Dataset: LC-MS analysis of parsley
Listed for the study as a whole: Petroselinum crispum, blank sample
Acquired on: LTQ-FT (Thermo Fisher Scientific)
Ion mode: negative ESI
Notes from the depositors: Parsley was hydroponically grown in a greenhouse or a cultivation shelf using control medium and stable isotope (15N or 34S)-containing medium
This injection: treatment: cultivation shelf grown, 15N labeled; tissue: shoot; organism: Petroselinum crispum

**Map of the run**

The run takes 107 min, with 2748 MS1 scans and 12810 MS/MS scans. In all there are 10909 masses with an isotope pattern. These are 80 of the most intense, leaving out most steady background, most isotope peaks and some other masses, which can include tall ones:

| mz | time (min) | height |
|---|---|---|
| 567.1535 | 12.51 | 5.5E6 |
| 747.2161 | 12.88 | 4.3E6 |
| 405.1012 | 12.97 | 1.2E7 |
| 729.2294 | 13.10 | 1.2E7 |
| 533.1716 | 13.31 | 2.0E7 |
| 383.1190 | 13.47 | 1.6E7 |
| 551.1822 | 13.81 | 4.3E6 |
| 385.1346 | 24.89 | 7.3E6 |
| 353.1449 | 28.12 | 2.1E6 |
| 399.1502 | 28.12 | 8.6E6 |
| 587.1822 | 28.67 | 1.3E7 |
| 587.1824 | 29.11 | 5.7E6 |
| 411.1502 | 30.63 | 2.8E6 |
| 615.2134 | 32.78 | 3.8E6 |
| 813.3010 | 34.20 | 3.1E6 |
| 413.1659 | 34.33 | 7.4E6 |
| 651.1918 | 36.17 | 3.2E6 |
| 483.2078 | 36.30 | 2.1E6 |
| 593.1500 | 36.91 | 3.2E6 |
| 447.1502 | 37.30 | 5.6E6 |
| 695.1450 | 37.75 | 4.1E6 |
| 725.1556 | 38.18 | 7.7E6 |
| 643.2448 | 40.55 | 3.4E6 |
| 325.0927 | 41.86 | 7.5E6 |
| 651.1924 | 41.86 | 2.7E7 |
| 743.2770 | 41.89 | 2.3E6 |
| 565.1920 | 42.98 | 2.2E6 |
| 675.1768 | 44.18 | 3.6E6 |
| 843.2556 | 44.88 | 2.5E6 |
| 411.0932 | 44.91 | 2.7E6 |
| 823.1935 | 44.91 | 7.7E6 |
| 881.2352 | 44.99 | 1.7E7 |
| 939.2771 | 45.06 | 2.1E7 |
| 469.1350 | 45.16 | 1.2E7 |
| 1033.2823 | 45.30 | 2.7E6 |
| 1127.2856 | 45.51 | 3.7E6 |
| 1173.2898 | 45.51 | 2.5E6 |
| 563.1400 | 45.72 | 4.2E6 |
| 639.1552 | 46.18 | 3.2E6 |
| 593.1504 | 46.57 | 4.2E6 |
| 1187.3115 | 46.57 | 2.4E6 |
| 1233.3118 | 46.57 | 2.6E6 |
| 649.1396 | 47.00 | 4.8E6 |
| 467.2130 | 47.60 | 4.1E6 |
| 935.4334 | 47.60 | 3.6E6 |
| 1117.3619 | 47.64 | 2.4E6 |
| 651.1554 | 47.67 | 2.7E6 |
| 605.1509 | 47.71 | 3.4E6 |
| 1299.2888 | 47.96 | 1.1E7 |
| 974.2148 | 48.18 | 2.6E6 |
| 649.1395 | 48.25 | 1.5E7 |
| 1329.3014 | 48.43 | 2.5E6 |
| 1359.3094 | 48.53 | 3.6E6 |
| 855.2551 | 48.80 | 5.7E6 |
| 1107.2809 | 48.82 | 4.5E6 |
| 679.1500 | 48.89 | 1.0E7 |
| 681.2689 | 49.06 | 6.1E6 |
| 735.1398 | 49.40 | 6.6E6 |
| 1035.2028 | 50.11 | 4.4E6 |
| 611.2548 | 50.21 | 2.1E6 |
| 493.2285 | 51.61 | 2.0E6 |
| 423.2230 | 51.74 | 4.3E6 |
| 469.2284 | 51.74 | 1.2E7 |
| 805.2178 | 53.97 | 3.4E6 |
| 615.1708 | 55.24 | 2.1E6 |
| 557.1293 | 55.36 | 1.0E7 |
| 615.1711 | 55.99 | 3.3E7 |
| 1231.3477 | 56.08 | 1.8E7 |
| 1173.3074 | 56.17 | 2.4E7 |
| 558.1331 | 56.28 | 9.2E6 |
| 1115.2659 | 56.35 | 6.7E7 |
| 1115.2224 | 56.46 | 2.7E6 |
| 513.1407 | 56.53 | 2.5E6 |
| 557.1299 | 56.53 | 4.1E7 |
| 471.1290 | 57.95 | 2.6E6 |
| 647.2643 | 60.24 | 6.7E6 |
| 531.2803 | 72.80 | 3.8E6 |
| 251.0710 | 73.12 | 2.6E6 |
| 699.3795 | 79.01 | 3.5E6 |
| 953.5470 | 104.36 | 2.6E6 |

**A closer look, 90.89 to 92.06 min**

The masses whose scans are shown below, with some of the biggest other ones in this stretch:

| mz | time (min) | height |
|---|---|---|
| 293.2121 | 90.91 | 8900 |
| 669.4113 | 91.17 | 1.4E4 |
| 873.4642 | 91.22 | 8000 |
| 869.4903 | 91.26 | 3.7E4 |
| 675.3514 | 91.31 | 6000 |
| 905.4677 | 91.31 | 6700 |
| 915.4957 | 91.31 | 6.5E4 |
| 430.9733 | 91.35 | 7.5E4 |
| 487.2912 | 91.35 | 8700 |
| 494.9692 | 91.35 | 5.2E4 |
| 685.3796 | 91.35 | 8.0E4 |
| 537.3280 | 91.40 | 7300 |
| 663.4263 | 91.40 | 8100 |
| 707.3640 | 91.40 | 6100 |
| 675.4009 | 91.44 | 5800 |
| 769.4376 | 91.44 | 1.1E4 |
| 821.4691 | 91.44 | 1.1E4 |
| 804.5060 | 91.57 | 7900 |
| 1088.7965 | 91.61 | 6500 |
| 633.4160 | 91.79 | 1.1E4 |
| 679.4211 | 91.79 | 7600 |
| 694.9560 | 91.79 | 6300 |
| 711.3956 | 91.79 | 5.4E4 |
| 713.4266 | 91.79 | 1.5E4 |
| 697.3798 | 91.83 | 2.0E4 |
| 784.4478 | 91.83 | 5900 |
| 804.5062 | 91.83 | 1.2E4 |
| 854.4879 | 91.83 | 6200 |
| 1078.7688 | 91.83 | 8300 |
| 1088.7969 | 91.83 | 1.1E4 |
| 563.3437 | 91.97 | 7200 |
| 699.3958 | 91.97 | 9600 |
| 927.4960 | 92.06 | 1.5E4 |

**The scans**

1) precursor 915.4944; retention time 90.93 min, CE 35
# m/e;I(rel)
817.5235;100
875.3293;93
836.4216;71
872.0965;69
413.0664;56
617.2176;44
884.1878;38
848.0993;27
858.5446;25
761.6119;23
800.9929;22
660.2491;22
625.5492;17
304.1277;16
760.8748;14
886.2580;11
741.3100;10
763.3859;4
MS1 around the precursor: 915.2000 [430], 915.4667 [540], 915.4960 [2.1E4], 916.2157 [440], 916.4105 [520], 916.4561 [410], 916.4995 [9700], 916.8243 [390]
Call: Tentative composition C46H75O18-. This ion alone may not settle the call. Some main peaks are unassigned, so the spectrum may be mixed.

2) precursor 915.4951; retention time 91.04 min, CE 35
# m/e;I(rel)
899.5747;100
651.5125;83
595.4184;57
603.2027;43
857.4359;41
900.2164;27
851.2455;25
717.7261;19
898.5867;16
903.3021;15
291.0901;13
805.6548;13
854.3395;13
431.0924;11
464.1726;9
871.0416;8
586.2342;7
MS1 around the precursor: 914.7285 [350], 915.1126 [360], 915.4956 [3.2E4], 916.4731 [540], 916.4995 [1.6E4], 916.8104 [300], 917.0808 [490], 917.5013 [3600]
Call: Tentative composition C46H75O18-. This ion alone may not settle the call. Some main peaks are unassigned, so the spectrum may be mixed.

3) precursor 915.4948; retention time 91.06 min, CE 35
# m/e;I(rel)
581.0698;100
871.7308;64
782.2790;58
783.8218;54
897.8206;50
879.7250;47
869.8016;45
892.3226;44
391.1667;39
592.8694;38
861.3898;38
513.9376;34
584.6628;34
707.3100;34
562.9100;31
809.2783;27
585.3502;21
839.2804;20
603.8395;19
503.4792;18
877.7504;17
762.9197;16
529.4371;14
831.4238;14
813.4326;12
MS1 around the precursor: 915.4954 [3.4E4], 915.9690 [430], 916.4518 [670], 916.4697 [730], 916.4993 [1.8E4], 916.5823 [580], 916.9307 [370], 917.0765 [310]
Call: Tentative composition C46H75O18-. Some main peaks are unassigned, so the spectrum may be mixed.

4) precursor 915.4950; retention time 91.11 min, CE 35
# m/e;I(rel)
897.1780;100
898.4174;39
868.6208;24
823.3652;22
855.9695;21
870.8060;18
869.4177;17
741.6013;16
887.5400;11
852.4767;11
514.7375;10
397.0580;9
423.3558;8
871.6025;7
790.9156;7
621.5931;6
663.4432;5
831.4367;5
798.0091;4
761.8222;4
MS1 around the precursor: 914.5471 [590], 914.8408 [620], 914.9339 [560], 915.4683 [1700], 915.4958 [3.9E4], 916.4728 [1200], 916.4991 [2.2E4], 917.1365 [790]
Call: Tentative composition C46H75O18-. This ion alone may not settle the call. Some main peaks are unassigned, so the spectrum may be mixed.

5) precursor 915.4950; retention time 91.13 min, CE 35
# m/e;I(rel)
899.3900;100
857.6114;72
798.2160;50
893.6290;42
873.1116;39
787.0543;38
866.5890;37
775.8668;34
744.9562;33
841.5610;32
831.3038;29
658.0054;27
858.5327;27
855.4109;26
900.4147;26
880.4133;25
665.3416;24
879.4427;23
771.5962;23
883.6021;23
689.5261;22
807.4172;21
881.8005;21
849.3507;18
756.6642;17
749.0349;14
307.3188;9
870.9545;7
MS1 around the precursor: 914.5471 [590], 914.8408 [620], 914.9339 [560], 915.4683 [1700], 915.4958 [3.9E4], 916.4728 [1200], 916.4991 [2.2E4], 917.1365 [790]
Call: Tentative composition C46H75O18-. Some main peaks are unassigned, so the spectrum may be mixed.

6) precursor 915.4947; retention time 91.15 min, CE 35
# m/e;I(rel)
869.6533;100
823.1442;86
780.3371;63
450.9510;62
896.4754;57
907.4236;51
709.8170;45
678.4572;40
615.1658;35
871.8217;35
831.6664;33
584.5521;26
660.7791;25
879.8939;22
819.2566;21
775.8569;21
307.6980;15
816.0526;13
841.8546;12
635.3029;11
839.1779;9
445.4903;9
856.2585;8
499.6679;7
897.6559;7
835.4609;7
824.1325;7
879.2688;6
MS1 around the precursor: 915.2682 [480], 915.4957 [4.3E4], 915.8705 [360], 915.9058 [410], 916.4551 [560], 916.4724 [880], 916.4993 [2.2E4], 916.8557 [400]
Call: Tentative composition C46H75O18-. Some main peaks are unassigned, so the spectrum may be mixed.

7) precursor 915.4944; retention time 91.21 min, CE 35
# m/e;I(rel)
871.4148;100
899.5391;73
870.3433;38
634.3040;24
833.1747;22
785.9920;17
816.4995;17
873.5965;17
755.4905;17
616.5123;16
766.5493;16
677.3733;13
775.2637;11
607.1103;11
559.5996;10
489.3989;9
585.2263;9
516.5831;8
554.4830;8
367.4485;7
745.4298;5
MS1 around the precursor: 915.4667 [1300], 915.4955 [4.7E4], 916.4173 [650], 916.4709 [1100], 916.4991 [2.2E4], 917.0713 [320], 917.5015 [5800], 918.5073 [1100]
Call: Tentative composition C46H75O18-. This ion alone may not settle the call. Some main peaks are unassigned, so the spectrum may be mixed.

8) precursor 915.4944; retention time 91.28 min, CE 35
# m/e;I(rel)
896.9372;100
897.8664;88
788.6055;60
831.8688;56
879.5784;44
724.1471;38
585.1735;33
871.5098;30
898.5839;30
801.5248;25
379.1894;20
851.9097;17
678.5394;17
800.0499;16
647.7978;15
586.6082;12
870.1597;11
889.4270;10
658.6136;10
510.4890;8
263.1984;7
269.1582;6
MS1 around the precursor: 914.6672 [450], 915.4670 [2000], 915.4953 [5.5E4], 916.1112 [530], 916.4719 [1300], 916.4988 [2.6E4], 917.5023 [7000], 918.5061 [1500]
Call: Tentative composition C46H75O18-. This ion alone may not settle the call. Some main peaks are unassigned, so the spectrum may be mixed.

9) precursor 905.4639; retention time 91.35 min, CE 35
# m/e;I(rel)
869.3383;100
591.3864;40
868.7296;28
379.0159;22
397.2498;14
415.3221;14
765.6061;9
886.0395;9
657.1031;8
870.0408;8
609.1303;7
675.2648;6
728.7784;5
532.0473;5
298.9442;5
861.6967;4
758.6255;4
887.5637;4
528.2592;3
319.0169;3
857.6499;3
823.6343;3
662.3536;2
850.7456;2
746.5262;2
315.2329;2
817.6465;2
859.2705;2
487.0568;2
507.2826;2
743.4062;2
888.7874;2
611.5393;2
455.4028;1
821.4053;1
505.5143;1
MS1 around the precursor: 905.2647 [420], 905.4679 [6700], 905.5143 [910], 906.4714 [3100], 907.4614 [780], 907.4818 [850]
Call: This mass peaks at the same time as that of scan 1, and the two masses fit one molecule, C45H74O16, as [M+HCOO]- there and [M+Cl]- here. So this ion is probably C45H74ClO16-.

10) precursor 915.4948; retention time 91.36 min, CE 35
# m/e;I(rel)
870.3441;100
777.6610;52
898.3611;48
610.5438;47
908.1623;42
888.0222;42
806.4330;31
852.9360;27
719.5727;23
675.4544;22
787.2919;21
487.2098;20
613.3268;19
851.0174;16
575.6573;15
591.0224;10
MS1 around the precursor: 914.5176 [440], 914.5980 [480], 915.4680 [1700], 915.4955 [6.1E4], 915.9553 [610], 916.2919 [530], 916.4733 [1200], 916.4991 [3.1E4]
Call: Tentative composition C46H75O18-. This ion alone may not settle the call. Some main peaks are unassigned, so the spectrum may be mixed.

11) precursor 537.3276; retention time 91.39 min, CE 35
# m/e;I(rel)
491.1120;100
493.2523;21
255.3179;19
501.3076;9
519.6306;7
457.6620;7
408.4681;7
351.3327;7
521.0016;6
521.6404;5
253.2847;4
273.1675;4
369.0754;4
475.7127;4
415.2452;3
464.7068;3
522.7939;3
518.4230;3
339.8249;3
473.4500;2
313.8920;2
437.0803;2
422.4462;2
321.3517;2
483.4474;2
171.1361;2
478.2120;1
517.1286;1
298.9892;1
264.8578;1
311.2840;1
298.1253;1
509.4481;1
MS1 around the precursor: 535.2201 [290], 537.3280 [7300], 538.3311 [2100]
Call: Tentative composition C26H49O11-. Some main peaks are unassigned, so the spectrum may be mixed.

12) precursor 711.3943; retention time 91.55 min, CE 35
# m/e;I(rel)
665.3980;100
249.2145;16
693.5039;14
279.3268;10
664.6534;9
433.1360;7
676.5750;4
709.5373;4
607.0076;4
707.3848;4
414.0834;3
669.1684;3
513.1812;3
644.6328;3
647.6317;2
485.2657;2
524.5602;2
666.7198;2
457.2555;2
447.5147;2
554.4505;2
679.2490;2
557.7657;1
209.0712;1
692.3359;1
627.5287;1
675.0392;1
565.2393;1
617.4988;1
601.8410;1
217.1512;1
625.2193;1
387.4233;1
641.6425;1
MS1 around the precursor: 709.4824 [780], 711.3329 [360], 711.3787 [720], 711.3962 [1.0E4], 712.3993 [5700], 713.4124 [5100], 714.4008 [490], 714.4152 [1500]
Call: Tentative composition C37H59O13-.

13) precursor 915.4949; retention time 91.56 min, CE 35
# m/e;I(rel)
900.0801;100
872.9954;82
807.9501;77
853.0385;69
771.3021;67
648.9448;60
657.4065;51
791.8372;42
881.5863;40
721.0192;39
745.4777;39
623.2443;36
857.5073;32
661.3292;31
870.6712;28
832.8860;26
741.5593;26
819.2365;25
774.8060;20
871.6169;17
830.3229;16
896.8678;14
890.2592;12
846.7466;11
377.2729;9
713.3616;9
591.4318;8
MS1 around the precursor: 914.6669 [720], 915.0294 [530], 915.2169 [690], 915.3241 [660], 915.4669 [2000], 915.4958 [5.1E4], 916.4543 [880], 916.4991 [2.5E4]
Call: Tentative composition C46H75O18-. Some main peaks are unassigned, so the spectrum may be mixed.

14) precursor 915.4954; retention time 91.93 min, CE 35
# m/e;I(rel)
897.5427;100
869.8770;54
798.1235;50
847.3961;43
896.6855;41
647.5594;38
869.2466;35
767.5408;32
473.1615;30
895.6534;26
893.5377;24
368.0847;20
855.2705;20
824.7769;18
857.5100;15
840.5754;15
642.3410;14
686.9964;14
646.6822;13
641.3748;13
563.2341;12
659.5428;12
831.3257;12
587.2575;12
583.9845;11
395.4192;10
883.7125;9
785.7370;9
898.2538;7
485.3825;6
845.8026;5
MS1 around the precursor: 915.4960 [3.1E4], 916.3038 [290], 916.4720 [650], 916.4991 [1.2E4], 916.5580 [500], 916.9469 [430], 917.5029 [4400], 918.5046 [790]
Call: Tentative composition C46H75O18-. Some main peaks are unassigned, so the spectrum may be mixed.

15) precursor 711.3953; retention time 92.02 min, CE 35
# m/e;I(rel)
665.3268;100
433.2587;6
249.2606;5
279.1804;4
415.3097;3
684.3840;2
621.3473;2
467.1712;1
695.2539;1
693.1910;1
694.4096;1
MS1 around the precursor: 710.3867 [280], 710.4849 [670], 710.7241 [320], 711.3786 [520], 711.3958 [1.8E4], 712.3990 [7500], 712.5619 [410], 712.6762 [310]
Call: C40H49F2N8O2- fits the precursor's mass; [M-H]- of C40H50F2N8O2. Structure not assigned.
Fragment ions: 665.3268 C38H41F2N7O2-•

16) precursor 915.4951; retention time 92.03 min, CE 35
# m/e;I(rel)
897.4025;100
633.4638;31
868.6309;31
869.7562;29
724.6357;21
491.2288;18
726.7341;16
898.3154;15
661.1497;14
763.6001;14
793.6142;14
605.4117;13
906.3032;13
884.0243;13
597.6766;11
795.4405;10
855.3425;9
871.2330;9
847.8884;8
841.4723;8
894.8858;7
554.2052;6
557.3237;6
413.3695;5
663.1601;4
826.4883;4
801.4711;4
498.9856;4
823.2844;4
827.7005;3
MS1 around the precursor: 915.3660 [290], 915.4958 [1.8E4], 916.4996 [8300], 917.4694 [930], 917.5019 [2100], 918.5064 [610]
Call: Tentative composition C46H75O18-. Some main peaks are unassigned, so the spectrum may be mixed.

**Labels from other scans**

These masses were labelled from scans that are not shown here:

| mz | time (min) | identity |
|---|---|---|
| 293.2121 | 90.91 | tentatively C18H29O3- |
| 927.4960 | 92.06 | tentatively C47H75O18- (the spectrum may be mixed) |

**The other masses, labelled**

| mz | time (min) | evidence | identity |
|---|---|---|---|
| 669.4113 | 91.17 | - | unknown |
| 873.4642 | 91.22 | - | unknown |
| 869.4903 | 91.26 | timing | probably [M-H]- of the molecule that gives 905.4677 (tentatively C45H74O16) |
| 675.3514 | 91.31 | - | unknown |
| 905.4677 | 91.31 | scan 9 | tentatively C45H74ClO16- (the spectrum may be mixed), which with 869.4903 and 915.4957 fits [M+Cl]- of C45H74O16 |
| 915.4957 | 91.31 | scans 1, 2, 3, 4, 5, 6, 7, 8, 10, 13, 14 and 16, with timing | probably [M+HCOO]- of the molecule that gives 905.4677 (tentatively C45H74O16) |
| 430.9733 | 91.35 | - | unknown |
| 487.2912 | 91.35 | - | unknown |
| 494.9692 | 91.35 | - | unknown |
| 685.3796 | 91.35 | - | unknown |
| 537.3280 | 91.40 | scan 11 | tentatively C26H49O11- (the spectrum may be mixed) |
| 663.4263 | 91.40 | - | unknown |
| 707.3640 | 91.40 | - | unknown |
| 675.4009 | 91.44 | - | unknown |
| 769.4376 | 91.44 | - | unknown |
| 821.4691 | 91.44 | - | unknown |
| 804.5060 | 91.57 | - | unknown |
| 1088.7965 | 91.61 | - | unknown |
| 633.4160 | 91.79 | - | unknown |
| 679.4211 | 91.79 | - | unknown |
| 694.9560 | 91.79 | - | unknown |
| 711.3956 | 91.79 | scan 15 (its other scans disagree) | probably C40H50F2N8O2 [M-H]- |
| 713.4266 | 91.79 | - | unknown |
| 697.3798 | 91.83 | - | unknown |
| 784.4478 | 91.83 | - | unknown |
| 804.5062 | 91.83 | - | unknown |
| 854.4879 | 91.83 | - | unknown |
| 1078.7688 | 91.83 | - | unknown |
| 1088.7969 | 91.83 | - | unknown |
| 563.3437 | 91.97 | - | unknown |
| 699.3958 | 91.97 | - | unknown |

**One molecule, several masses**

- At 91.31 min, 3 masses probably come from one molecule, C45H74O16: 905.4677 [M+Cl]-, 869.4903 [M-H]- and 915.4957 [M+HCOO]-.